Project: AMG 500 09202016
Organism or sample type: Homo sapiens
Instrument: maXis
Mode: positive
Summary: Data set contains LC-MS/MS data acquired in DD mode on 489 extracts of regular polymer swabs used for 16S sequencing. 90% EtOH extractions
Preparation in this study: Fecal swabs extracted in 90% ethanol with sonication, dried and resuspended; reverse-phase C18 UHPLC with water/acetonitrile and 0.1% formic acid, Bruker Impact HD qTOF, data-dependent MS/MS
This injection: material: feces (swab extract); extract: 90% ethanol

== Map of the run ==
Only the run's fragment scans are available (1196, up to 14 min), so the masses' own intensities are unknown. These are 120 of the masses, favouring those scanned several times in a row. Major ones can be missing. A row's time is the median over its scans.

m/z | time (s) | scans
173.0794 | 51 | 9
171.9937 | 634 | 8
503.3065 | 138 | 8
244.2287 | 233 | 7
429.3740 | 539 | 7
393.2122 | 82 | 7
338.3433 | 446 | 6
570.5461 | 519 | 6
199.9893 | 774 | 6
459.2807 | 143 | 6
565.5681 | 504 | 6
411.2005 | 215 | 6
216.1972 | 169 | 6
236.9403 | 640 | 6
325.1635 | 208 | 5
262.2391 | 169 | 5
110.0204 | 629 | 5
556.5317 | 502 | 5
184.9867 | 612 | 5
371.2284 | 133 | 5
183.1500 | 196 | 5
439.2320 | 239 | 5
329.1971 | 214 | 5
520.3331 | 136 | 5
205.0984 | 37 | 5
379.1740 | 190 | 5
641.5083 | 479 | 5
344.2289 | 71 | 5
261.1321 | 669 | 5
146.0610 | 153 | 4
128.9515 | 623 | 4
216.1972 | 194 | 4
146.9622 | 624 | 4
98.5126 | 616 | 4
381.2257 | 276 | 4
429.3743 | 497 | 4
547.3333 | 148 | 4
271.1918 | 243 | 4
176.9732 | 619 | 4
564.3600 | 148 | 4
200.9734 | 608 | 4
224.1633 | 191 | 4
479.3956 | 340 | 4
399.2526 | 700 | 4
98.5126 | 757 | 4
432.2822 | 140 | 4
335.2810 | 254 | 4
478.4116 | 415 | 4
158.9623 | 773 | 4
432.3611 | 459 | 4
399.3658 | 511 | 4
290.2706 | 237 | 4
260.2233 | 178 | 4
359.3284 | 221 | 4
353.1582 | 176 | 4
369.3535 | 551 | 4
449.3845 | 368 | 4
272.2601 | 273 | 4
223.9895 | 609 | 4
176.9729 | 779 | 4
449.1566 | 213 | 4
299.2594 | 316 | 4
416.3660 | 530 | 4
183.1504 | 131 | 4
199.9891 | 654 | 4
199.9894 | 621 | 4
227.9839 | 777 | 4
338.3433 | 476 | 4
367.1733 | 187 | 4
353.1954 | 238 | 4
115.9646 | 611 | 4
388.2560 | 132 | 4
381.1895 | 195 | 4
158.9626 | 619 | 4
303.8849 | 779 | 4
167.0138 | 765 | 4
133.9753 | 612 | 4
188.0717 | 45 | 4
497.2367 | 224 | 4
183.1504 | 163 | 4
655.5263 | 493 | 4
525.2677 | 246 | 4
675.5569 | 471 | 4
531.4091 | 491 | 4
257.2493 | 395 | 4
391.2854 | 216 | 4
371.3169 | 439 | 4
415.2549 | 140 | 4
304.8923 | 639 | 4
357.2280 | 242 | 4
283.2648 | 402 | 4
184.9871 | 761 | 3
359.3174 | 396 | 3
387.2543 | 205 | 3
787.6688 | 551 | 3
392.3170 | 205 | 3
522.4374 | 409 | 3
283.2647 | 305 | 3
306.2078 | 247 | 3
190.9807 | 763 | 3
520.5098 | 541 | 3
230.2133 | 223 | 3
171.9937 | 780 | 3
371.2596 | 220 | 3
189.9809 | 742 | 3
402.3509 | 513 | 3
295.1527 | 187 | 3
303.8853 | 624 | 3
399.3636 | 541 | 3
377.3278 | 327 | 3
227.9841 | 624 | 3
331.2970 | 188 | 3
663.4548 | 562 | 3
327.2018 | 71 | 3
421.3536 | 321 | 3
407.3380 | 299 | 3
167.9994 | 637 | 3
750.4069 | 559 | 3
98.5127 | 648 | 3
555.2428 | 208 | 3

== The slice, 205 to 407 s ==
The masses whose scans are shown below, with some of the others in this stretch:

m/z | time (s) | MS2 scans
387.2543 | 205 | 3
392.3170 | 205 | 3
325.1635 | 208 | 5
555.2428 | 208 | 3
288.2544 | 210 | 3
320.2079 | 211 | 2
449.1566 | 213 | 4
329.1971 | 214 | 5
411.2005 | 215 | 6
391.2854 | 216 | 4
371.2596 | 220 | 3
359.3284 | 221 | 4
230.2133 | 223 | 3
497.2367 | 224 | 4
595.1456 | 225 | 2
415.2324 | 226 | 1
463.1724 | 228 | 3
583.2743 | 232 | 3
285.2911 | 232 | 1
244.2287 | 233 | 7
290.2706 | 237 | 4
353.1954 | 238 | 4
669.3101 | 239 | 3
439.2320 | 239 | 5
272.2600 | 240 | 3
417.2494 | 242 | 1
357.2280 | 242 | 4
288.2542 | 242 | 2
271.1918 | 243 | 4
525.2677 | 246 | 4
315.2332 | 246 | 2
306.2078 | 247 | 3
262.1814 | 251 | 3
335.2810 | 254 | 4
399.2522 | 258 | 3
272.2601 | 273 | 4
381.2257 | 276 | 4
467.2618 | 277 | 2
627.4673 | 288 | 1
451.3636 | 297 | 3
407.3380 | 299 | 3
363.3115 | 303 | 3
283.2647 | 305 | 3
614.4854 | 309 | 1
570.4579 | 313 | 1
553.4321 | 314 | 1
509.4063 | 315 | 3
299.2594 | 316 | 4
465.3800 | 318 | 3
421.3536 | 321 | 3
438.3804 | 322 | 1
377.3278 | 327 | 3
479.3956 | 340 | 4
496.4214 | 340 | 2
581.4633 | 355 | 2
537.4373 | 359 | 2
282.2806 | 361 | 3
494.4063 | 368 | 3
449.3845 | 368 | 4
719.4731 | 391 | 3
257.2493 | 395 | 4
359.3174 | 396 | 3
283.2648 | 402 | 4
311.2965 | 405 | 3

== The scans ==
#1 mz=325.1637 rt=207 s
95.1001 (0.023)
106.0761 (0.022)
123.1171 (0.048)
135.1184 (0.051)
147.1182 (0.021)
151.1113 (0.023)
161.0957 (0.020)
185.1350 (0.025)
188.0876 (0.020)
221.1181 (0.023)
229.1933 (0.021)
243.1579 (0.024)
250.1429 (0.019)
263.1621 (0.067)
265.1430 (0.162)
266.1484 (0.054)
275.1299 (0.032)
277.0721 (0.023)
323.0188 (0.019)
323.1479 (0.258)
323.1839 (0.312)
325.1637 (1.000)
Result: Tentative composition C15H26NaO6+. This scan alone may not settle the call.

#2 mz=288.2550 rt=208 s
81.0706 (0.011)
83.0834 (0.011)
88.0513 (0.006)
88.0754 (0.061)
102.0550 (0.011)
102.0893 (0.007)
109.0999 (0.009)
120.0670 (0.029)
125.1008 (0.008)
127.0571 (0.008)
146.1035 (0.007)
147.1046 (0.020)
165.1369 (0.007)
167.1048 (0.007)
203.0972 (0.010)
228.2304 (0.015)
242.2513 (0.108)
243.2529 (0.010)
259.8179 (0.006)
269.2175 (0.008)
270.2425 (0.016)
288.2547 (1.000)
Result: Likely formula C16H33NO3 ([M+H]+, ion C16H34NO3+). Class: Carboxylic acids and derivatives.
Fragment ions: m/z 81.0706 C6H9+ | m/z 88.0754 C4H10NO+ | m/z 102.0550 C4H8NO2+ loss of C12H26O | m/z 109.0999 C8H13+ | m/z 120.0670 C4H10NO3+ loss of C12H24 | m/z 242.2513 C15H32NO+ loss of CH2O2 | m/z 270.2425 C16H32NO2+ loss of H2O | m/z 288.2547 C16H34NO3+ (precursor)
Ranked candidates for C16H33NO3 [M+H]+: 2-[dodecyl(2-hydroxyethyl)amino]acetic acid, CCCCCCCCCCCCN(CCO)CC(=O)O, p=0.12 | none of these, p=0.88

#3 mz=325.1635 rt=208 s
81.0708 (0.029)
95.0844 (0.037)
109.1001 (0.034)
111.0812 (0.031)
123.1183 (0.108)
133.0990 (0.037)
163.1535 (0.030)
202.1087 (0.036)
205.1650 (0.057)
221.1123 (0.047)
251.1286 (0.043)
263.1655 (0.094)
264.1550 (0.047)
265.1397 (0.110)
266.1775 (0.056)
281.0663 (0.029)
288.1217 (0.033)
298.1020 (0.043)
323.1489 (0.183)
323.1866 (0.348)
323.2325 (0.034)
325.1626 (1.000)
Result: Tentative composition C15H26NaO6+. This scan alone may not settle the call.

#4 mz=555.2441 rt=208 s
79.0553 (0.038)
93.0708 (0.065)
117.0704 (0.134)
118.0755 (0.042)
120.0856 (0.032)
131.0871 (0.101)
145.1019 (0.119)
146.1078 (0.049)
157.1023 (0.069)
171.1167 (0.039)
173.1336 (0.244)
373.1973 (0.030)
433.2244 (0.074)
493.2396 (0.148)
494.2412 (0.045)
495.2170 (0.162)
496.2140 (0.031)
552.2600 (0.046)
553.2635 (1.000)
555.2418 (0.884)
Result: Tentative composition C25H40NaO12+. This scan alone may not settle the call.

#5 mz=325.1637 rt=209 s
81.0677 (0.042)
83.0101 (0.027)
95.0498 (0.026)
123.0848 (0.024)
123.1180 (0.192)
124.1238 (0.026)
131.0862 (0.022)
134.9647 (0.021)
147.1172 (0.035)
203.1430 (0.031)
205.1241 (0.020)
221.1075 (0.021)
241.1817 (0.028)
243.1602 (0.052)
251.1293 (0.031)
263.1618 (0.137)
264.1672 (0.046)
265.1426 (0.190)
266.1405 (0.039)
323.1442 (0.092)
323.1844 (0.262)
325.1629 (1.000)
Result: Likely formula C15H26O6 ([M+Na]+, ion C15H26NaO6+).
Fragment ions: m/z 83.0101 C2H4NaO2+ | m/z 95.0498 C6H7O+ | m/z 123.1180 C9H15+ | m/z 131.0862 C10H11+ | m/z 147.1172 C11H15+ | m/z 205.1241 C13H17O2+ | m/z 241.1817 C14H25O3+ loss of CHNaO3 | m/z 251.1293 C14H19O4+ | m/z 263.1618 C14H24NaO3+ loss of CH2O3 | m/z 265.1426 C13H22NaO4+ loss of C2H4O2 | m/z 325.1629 C15H26NaO6+ (precursor)
Ranked candidates for C15H26O6 [M+Na]+: 2,2-bis(acetyloxymethyl)heptyl acetate, CCCCCC(COC(C)=O)(COC(C)=O)COC(C)=O, p=0.08 | (3,6-diacetyloxy-2,4-dimethylheptyl) acetate, CC(=O)OCC(C)C(OC(C)=O)C(C)CC(C)OC(C)=O, p=0.08 | none of these, p=0.84

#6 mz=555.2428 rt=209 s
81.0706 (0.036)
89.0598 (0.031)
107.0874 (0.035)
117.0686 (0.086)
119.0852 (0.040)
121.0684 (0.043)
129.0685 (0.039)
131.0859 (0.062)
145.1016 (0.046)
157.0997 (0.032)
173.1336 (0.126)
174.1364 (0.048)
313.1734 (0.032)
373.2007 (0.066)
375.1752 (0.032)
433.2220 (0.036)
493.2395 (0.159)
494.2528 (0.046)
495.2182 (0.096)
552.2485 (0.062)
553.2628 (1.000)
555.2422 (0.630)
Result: Tentative composition C25H40NaO12+. This scan alone may not settle the call.

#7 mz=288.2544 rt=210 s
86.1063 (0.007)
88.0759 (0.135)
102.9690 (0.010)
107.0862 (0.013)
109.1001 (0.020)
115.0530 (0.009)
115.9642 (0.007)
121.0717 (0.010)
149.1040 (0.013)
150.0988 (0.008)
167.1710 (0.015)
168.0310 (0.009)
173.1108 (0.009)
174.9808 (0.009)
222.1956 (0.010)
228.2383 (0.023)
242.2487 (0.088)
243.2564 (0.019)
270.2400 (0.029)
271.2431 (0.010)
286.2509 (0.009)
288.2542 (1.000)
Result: [M+H]+ of C16H33NO3; a weak lead is Lauryl diethanolamide, CCCCCCCCCCCC(=O)N(CCO)CCO or something close to it. This scan alone may not settle the call.
Fragment ions: m/z 88.0759 C4H10NO+ | m/z 107.0862 C8H11+ | m/z 109.1001 C8H13+ | m/z 242.2487 C15H32NO+ loss of CH2O2 | m/z 288.2542 C16H34NO3+ (precursor)

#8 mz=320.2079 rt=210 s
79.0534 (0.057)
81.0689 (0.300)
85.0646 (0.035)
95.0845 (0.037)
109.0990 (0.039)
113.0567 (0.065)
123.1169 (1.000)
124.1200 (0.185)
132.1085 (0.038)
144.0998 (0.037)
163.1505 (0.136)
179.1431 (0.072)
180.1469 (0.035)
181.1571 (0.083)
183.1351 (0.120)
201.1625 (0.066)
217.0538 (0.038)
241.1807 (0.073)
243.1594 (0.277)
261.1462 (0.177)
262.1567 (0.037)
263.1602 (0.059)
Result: Appears at about the same time as scan 5, and the two masses fit one molecule, C15H26O6, as [M+Na]+ there and [M+NH4]+ here. So this ion is probably C15H30NO6+.
Fragment ions: m/z 79.0534 C6H7+ | m/z 81.0689 C6H9+ | m/z 123.1169 C9H15+ loss of C6H15NO6 | m/z 179.1431 C12H19O+ | m/z 241.1807 C14H25O3+ loss of CH5NO3 | m/z 243.1594 C13H23O4+ loss of C2H7NO2

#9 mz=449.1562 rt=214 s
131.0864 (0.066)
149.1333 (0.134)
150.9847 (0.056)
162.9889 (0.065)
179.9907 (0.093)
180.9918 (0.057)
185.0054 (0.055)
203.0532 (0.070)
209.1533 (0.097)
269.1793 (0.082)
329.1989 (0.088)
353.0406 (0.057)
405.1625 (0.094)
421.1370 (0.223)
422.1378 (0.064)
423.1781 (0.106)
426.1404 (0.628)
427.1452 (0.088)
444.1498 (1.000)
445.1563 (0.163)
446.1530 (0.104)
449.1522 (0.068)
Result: Tentative composition C19H31KNaO8+. Another ion of the same compound would help confirm this. Much of the strong signal is not assigned to this ion.

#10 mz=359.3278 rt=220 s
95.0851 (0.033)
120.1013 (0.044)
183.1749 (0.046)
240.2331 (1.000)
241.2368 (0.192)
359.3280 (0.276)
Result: Likely CCCCCCCCCCCC(=O)NCCC[N+](C)(C)CC(O)CO or a close isomer (C20H43N2O3, [M]+). Class: Fatty Acyls.
Fragment ions: m/z 120.1013 C5H14NO2+ | m/z 183.1749 C12H23O+ loss of C8H20N2O2 | m/z 240.2331 C15H30NO+ loss of C5H13NO2 | m/z 359.3280 C20H43N2O3+ (precursor)

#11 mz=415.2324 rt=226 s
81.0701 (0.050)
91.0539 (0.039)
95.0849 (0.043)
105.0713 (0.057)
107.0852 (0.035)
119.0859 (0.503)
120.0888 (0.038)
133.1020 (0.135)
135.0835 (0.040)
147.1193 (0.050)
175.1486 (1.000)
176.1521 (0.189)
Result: Likely formula C21H34O8 ([M+H]+, ion C21H35O8+).
Fragment ions: m/z 81.0701 C6H9+ | m/z 95.0849 C7H11+ | m/z 105.0713 C8H9+ | m/z 119.0859 C9H11+ | m/z 133.1020 C10H13+ | m/z 175.1486 C13H19+
Ranked candidates for C21H34O8 [M+H]+: CC(=O)OC(C)C=CC1=C(C)CC(OC2OC(CO)C(O)C(O)C2O)CC1(C)C (in silico), p=0.11 | none of these, p=0.89

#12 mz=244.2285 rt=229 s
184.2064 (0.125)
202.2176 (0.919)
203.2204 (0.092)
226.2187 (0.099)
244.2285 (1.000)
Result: Likely formula C14H29NO2 ([M+H]+, ion C14H30NO2+).
Fragment ions: m/z 184.2064 C12H26N+ loss of C2H4O2 | m/z 202.2176 C12H28NO+ loss of C2H2O | m/z 226.2187 C14H28NO+ loss of H2O | m/z 244.2285 C14H30NO2+ (precursor)
Ranked candidates for C14H29NO2 [M+H]+: CCCCCCCCCCN(CCO)C(C)=O (in silico), p=0.21 | none of these, p=0.79

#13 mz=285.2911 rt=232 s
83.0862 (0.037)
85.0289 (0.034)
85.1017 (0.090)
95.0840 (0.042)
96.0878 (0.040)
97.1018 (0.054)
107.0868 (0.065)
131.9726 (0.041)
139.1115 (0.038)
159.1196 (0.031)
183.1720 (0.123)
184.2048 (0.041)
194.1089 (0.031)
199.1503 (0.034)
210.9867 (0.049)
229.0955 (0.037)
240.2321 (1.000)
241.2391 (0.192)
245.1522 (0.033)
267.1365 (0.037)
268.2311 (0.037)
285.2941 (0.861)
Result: Likely N-[3-(Dimethylamino)propyl]dodecanamide, CCCCCCCCCCCC(=O)NCCCN(C)C or a close isomer (C17H36N2O, [M+H]+).
Fragment ions: m/z 85.1017 C6H13+ | m/z 97.1018 C7H13+ loss of C10H24N2O | m/z 107.0868 C8H11+ | m/z 184.2048 C12H26N+ loss of C5H11NO | m/z 240.2321 C15H30NO+ loss of C2H7N | m/z 285.2941 C17H37N2O+ (precursor)

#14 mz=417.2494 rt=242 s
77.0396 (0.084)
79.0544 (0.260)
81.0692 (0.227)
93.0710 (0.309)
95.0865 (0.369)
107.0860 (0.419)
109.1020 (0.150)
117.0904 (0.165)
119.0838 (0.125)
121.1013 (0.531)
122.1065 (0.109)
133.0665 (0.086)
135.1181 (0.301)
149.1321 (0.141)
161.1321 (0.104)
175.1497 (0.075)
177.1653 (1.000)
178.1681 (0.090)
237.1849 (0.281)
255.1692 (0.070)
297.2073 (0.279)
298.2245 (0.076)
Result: Likely formula C21H36O8 ([M+H]+, ion C21H37O8+).
Fragment ions: m/z 77.0396 C6H5+ | m/z 79.0544 C6H7+ | m/z 81.0692 C6H9+ | m/z 93.0710 C7H9+ | m/z 95.0865 C7H11+ | m/z 107.0860 C8H11+ | m/z 109.1020 C8H13+ | m/z 117.0904 C6H13O2+ | m/z 121.1013 C9H13+ | m/z 133.0665 C9H9O+ | m/z 135.1181 C10H15+ | m/z 149.1321 C11H17+ | m/z 161.1321 C12H17+ | m/z 175.1497 C13H19+ | m/z 177.1653 C13H21+ | m/z 237.1849 C15H25O2+ loss of C6H12O6 | m/z 297.2073 C17H29O4+ loss of C4H8O4

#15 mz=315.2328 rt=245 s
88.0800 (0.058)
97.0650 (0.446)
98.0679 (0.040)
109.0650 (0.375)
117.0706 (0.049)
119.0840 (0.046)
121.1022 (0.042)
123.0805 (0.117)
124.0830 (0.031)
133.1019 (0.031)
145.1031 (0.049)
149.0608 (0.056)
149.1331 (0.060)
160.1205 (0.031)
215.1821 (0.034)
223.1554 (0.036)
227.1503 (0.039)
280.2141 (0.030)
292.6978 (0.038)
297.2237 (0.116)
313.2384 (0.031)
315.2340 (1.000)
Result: Composition C21H31O2+; not identified further.
Fragment ions: m/z 97.0650 C6H9O+ | m/z 109.0650 C7H9O+ | m/z 117.0706 C9H9+ loss of C12H22O2 | m/z 121.1022 C9H13+ loss of C12H18O2 | m/z 123.0805 C8H11O+ loss of C13H20O | m/z 133.1019 C10H13+ loss of C11H18O2 | m/z 145.1031 C11H13+ loss of C10H18O2 | m/z 149.0608 C9H9O2+ loss of C12H22 | m/z 149.1331 C11H17+ loss of C10H14O2 | m/z 215.1821 C16H23+ loss of C5H8O2 | m/z 297.2237 C21H29O+ loss of H2O | m/z 315.2340 C21H31O2+ (precursor)

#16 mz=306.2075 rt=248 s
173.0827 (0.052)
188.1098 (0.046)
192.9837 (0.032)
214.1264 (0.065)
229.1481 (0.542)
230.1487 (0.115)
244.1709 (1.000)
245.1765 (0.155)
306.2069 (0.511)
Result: Likely formula C18H27NO3 ([M+H]+, ion C18H28NO3+).
Fragment ions: m/z 244.1709 C16H22NO+ loss of C2H6O2 | m/z 306.2069 C18H28NO3+ (precursor)

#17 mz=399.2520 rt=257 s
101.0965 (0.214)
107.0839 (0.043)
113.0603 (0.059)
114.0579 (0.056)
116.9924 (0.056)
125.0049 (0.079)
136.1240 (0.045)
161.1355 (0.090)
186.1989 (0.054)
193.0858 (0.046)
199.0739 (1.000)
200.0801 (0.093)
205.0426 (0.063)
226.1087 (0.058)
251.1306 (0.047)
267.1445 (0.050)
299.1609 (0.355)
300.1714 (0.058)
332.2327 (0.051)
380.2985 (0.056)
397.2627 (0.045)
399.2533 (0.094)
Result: Tentatively Tri(butoxyethyl)phosphate, CCCCOCCOP(=O)(OCCOCCCC)OCCOCCCC (C18H39O7P, [M+H]+).
Fragment ions: m/z 101.0965 C6H13O+ | m/z 113.0603 C6H9O2+ | m/z 193.0858 C11H13O3+ | m/z 299.1609 C12H28O6P+ loss of C6H12O | m/z 399.2533 C18H40O7P+ (precursor)
Ranked candidates for C18H39O7P [M+H]+: Tri(butoxyethyl)phosphate, CCCCOCCOP(=O)(OCCOCCCC)OCCOCCCC, p=0.71 | tris[1-(2-methylpropoxy)ethyl] phosphate, CC(C)COC(C)OP(=O)(OC(C)OCC(C)C)OC(C)OCC(C)C, p=0.08 | tris(1-propoxypropyl) phosphate, CCCOC(CC)OP(=O)(OC(CC)OCCC)OC(CC)OCCC, p=0.05 | none of these, p=0.16

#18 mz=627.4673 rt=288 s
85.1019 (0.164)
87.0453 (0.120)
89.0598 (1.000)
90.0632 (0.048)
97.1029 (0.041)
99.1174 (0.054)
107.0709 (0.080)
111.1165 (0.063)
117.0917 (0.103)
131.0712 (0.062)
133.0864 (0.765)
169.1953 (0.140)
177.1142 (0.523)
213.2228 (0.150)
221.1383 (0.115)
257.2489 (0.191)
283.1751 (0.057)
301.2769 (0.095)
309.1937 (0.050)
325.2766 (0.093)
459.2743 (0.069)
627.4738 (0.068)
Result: [M+H]+ of C32H66O11; a weak lead is CCCCCCCCCCCCOCCOCCOCCOCCOCCOCCOCCOCCOCCOCCO or something close to it.
Fragment ions: m/z 85.1019 C6H13+ | m/z 87.0453 C4H7O2+ | m/z 89.0598 C4H9O2+ | m/z 97.1029 C7H13+ | m/z 99.1174 C7H15+ | m/z 107.0709 C4H11O3+ | m/z 111.1165 C8H15+ | m/z 117.0917 C6H13O2+ | m/z 131.0712 C6H11O3+ | m/z 133.0864 C6H13O3+ | m/z 169.1953 C12H25+ | m/z 177.1142 C8H17O4+ | m/z 213.2228 C14H29O+ | m/z 221.1383 C10H21O5+ | m/z 257.2489 C16H33O2+ | m/z 283.1751 C12H27O7+ | m/z 301.2769 C18H37O3+ | m/z 309.1937 C14H29O7+ | m/z 325.2766 C20H37O3+ | m/z 627.4738 C32H67O11+ (precursor)
Ranked candidates for C32H66O11 [M+H]+: CCCCCCCCCCCCOCCOCCOCCOCCOCCOCCOCCOCCOCCOCCO, p=0.44 | none of these, p=0.56

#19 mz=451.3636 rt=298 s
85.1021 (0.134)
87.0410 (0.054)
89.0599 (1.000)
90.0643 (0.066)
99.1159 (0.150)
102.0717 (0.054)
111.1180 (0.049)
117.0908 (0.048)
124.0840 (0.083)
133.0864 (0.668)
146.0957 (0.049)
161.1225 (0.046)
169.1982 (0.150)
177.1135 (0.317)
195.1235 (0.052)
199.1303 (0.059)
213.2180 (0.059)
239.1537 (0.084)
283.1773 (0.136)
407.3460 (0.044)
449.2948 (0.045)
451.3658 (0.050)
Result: Composition C24H51O7+; not identified further. Class: Organooxygen compounds.
Fragment ions: m/z 85.1021 C6H13+ | m/z 99.1159 C7H15+ | m/z 111.1180 C8H15+ | m/z 117.0908 C6H13O2+ | m/z 195.1235 C8H19O5+ | m/z 283.1773 C12H27O7+ loss of C12H24 | m/z 451.3658 C24H51O7+ (precursor)

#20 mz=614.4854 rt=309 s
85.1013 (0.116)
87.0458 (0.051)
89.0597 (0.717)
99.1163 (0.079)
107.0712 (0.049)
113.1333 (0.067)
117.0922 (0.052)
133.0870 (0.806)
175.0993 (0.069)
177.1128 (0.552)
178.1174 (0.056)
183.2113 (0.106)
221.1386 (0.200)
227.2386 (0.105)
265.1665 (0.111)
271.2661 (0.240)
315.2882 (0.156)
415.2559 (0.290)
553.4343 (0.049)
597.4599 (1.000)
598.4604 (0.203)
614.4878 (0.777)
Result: Composition C31H68NO10+; not identified further.
Fragment ions: m/z 85.1013 C6H13+ | m/z 87.0458 C4H7O2+ | m/z 89.0597 C4H9O2+ | m/z 99.1163 C7H15+ | m/z 107.0712 C4H11O3+ | m/z 113.1333 C8H17+ | m/z 117.0922 C6H13O2+ | m/z 133.0870 C6H13O3+ | m/z 177.1128 C8H17O4+ | m/z 183.2113 C13H27+ | m/z 221.1386 C10H21O5+ | m/z 227.2386 C15H31O+ | m/z 265.1665 C12H25O6+ | m/z 271.2661 C17H35O2+ | m/z 315.2882 C19H39O3+ | m/z 415.2559 C18H39O10+ loss of C13H29N | m/z 553.4343 C29H61O9+ loss of C2H7NO | m/z 597.4599 C31H65O10+ loss of NH3 | m/z 614.4878 C31H68NO10+ (precursor)

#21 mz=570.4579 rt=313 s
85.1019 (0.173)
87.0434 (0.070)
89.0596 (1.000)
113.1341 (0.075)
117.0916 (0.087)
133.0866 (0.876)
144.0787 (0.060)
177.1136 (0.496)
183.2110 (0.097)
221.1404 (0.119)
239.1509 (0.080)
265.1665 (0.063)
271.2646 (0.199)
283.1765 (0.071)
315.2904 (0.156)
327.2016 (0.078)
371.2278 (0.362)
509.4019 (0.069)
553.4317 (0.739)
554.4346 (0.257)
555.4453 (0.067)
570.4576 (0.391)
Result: Likely formula C29H60O9 ([M+NH4]+, ion C29H64NO9+). Class: Organooxygen compounds.
Fragment ions: m/z 85.1019 C6H13+ | m/z 87.0434 C4H7O2+ | m/z 89.0596 C4H9O2+ | m/z 113.1341 C8H17+ | m/z 117.0916 C6H13O2+ | m/z 133.0866 C6H13O3+ | m/z 177.1136 C8H17O4+ | m/z 183.2110 C13H27+ | m/z 221.1404 C10H21O5+ | m/z 239.1509 C10H23O6+ | m/z 265.1665 C12H25O6+ | m/z 271.2646 C17H35O2+ | m/z 283.1765 C12H27O7+ | m/z 327.2016 C14H31O8+ | m/z 371.2278 C16H35O9+ loss of C13H29N | m/z 509.4019 C27H57O8+ loss of C2H7NO | m/z 553.4317 C29H61O9+ loss of NH3 | m/z 570.4576 C29H64NO9+ (precursor)
Ranked candidates for C29H60O9 [M+NH4]+: CCCCCCCCCCCCCOCCOCCOCCOCCOCCOCCOCCOCCO, p=0.33 | CC(C)CCCCCCCCCCOCCOCCOCCOCCOCCOCCOCCOCCO, p=0.07 | none of these, p=0.60

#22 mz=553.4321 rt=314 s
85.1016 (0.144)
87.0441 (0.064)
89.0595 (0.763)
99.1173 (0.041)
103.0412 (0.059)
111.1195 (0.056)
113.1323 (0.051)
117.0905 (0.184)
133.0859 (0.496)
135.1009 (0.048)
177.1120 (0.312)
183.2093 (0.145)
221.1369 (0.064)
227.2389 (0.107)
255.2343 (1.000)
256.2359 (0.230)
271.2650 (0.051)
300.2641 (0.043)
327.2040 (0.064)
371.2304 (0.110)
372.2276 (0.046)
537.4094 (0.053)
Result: Elutes with scan 21, and the two masses fit one molecule, C29H60O9, as [M+NH4]+ there and [M+H]+ here. That would make the ion C29H61O9+.
Fragment ions: m/z 85.1016 C6H13+ | m/z 87.0441 C4H7O2+ | m/z 89.0595 C4H9O2+ | m/z 99.1173 C7H15+ | m/z 113.1323 C8H17+ | m/z 117.0905 C6H13O2+ | m/z 133.0859 C6H13O3+ | m/z 135.1009 C6H15O3+ | m/z 177.1120 C8H17O4+ | m/z 221.1369 C10H21O5+ | m/z 227.2389 C15H31O+ | m/z 255.2343 C16H31O2+ | m/z 271.2650 C17H35O2+ | m/z 327.2040 C14H31O8+ | m/z 371.2304 C16H35O9+ loss of C13H26
Ranked candidates for C29H60O9 [M+H]+: CCCCCCCCCCCCCOCCOCCOCCOCCOCCOCCOCCOCCO, p=0.23 | none of these, p=0.77

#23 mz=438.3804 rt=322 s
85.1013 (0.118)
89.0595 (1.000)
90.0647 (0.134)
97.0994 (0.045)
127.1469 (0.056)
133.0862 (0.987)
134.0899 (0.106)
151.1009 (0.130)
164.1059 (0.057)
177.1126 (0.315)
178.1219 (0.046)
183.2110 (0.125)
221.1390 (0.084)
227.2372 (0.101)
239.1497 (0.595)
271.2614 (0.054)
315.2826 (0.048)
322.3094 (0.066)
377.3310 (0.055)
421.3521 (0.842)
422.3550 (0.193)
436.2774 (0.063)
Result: Likely formula C23H48O6 ([M+NH4]+, ion C23H52NO6+). Class: Organooxygen compounds.
Fragment ions: m/z 85.1013 C6H13+ | m/z 127.1469 C9H19+ | m/z 164.1059 C10H14NO+ | m/z 178.1219 C11H16NO+ | m/z 183.2110 C13H27+ | m/z 227.2372 C15H31O+ | m/z 239.1497 C10H23O6+ loss of C13H29N | m/z 322.3094 C21H40NO+ | m/z 377.3310 C21H45O5+ loss of C2H7NO | m/z 421.3521 C23H49O6+ loss of NH3

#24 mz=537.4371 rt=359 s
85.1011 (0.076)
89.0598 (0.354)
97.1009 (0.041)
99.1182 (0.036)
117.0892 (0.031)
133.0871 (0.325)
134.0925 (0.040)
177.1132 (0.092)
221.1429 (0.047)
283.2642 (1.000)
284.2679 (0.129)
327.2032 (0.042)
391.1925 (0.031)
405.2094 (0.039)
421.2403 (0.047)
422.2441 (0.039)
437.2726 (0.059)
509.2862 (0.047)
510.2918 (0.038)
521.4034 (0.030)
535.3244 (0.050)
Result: Likely formula C29H60O8 ([M+H]+, ion C29H61O8+). This scan alone may not settle the call.
Fragment ions: m/z 85.1011 C6H13+ | m/z 97.1009 C7H13+ | m/z 283.2642 C18H35O2+ | m/z 327.2032 C14H31O8+
Ranked candidates for C29H60O8 [M+H]+: CCCCCCCCCCCCCCCOCCOCCOCCOCCOCCOCCOCCO, p=0.33 | CC(C)CCCC(C)CCCC(C)CCOCCOCCOCCOCCOCCOCCOCCO, p=0.03 | none of these, p=0.64

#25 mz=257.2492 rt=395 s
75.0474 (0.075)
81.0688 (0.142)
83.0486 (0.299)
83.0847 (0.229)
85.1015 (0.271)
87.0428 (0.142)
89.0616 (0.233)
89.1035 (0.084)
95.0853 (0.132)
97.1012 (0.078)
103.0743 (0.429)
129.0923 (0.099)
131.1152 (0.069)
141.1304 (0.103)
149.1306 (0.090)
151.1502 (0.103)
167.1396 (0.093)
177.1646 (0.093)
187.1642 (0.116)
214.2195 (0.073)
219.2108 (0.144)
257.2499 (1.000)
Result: Composition C16H33O2+; not identified further.
Fragment ions: m/z 81.0688 C6H9+ | m/z 83.0486 C5H7O+ | m/z 83.0847 C6H11+ loss of C10H22O2 | m/z 85.1015 C6H13+ loss of C10H20O2 | m/z 87.0428 C4H7O2+ loss of C12H26 | m/z 95.0853 C7H11+ | m/z 97.1012 C7H13+ loss of C9H20O2 | m/z 103.0743 C5H11O2+ loss of C11H22 | m/z 129.0923 C7H13O2+ loss of C9H20 | m/z 177.1646 C13H21+ | m/z 257.2499 C16H33O2+ (precursor)
Ranked candidates for C16H32O2 [M+H]+: Methyl pentadecanoate, CCCCCCCCCCCCCCC(=O)OC, p=0.10 | 10,13-dimethyltetradecanoic acid, CC(C)CCC(C)CCCCCCCCC(=O)O, p=0.05 | none of these, p=0.85

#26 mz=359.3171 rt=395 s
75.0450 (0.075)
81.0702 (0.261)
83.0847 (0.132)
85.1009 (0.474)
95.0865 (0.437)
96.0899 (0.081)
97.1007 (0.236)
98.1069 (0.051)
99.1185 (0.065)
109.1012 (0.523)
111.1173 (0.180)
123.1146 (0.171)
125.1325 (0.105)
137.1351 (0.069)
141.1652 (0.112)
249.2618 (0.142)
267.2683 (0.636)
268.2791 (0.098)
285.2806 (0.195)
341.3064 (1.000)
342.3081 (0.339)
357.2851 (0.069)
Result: [M+H]+ of C21H42O4. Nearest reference: MG 18:0; the fit is partial. The spectrum gives chain length, not branching or attachment site.
Fragment ions: m/z 75.0450 C3H7O2+ | m/z 81.0702 C6H9+ | m/z 83.0847 C6H11+ | m/z 85.1009 C6H13+ | m/z 95.0865 C7H11+ | m/z 97.1007 C7H13+ | m/z 99.1185 C7H15+ | m/z 109.1012 C8H13+ | m/z 111.1173 C8H15+ | m/z 125.1325 C9H17+ | m/z 267.2683 C18H35O+ loss of C3H8O3 | m/z 285.2806 C18H37O2+ loss of C3H6O2 | m/z 341.3064 C21H41O3+ loss of H2O

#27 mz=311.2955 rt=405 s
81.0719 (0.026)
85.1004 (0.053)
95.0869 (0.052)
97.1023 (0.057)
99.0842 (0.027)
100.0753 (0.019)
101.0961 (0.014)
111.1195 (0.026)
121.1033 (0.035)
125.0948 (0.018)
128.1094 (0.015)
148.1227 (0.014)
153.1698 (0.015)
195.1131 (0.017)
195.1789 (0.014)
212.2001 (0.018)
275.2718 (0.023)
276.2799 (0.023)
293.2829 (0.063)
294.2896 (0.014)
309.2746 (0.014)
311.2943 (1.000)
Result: Composition C20H39O2+; not identified further.
Fragment ions: m/z 81.0719 C6H9+ | m/z 85.1004 C6H13+ | m/z 95.0869 C7H11+ | m/z 97.1023 C7H13+ | m/z 101.0961 C6H13O+ | m/z 121.1033 C9H13+ | m/z 125.0948 C8H13O+ loss of C12H26O | m/z 275.2718 C20H35+ loss of 2 H2O | m/z 293.2829 C20H37O+ loss of H2O | m/z 311.2943 C20H39O2+ (precursor)

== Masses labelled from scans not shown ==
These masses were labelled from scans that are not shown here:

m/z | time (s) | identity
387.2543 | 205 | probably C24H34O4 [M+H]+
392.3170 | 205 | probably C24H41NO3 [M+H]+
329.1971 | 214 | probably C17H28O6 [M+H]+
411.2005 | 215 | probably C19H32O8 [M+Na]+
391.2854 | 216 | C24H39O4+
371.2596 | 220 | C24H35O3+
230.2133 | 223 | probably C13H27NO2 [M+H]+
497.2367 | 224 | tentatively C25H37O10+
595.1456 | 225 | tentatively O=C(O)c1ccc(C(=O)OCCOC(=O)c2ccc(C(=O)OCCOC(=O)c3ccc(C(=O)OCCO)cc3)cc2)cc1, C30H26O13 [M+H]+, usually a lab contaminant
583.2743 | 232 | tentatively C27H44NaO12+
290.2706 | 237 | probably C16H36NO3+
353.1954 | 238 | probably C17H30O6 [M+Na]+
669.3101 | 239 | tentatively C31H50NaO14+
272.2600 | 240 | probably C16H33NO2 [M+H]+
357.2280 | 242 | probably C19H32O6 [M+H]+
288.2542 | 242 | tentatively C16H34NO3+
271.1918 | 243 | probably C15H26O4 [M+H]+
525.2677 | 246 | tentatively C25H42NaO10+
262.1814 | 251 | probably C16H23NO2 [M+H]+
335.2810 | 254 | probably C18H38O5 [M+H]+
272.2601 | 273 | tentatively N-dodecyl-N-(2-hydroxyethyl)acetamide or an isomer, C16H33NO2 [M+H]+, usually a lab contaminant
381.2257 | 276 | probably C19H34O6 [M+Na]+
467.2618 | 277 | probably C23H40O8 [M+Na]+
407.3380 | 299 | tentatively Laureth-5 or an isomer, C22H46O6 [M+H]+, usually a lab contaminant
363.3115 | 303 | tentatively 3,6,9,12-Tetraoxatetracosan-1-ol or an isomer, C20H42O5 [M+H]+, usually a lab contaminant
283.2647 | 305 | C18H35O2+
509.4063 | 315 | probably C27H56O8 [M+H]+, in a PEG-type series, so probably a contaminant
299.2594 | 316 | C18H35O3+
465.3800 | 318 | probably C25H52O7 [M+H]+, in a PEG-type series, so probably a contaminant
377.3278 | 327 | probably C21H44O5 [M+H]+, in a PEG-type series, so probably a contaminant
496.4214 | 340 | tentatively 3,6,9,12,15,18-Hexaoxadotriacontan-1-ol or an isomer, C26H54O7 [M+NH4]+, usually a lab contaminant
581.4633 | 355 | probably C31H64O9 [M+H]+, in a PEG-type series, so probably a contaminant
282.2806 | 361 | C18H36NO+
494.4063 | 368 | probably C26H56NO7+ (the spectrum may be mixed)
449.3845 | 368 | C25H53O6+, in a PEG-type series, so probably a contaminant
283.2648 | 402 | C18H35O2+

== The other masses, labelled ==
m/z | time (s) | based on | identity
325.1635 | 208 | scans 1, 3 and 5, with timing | probably [M+Na]+ of the molecule that gives 320.2079 (C15H26O6)
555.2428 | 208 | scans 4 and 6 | tentatively C25H40NaO12+
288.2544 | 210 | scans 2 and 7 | tentatively Lauryl diethanolamide or an isomer, C16H33NO3 [M+H]+, usually a lab contaminant
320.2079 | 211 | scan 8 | probably C15H26O6 [M+NH4]+
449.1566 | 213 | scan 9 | tentatively C19H31KNaO8+ (the spectrum may be mixed)
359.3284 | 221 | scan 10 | likely CCCCCCCCCCCC(=O)NCCC[N+](C)(C)CC(O)CO or an isomer, C20H43N2O3 [M]+, usually a lab contaminant
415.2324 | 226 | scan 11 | probably C21H34O8 [M+H]+
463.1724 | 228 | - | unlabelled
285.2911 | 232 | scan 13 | likely N-[3-(Dimethylamino)propyl]dodecanamide or an isomer, C17H36N2O [M+H]+, usually a lab contaminant
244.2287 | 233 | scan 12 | probably C14H29NO2 [M+H]+
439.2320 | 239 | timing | probably [M+Na]+ of the molecule that gives 417.2494 (C21H36O8)
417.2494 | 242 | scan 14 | probably C21H36O8 [M+H]+
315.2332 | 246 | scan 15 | C21H31O2+
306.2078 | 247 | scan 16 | probably C18H27NO3 [M+H]+
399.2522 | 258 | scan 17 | tentatively Tri(butoxyethyl)phosphate, C18H39O7P [M+H]+, usually a lab contaminant
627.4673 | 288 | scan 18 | tentatively CCCCCCCCCCCCOCCOCCOCCOCCOCCOCCOCCOCCOCCOCCO or an isomer, C32H66O11 [M+H]+, usually a lab contaminant
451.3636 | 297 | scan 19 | C24H51O7+, in a PEG-type series, so probably a contaminant
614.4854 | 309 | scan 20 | C31H68NO10+
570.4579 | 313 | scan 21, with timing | probably [M+NH4]+ of the molecule that gives 553.4321 (C29H60O9), in a PEG-type series, so probably a contaminant
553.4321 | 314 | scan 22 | probably C29H60O9 [M+H]+, in a PEG-type series, so probably a contaminant
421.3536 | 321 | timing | probably [M+H]+ of the molecule that gives 438.3804 (C23H48O6)
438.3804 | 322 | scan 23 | probably C23H48O6 [M+NH4]+
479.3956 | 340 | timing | probably [M+H]+ of the molecule that gives 496.4214 (tentatively 3,6,9,12,15,18-Hexaoxadotriacontan-1-ol or an isomer), usually a lab contaminant
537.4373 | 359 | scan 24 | probably C29H60O8 [M+H]+, in a PEG-type series, so probably a contaminant
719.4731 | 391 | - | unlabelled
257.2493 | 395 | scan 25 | C16H33O2+
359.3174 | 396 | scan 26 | tentatively MG 18:0 or an isomer, C21H42O4 [M+H]+
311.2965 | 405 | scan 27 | C20H39O2+

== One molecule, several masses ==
- At 211 s, 2 masses probably come from one molecule, C15H26O6: 320.2079 [M+NH4]+ and 325.1635 [M+Na]+.
- At 242 s, 2 masses probably come from one molecule, C21H36O8: 417.2494 [M+H]+ and 439.2320 [M+Na]+.
- At 314 s, 2 masses probably come from one molecule, C29H60O9, in a PEG-type series, so probably a contaminant: 553.4321 [M+H]+ and 570.4579 [M+NH4]+.
- At 322 s, 2 masses probably come from one molecule, C23H48O6: 438.3804 [M+NH4]+ and 421.3536 [M+H]+.
- At 340 s, 2 masses probably come from one molecule, tentatively 3,6,9,12,15,18-Hexaoxadotriacontan-1-ol or an isomer (C26H54O7), usually a lab contaminant: 496.4214 [M+NH4]+ and 479.3956 [M+H]+.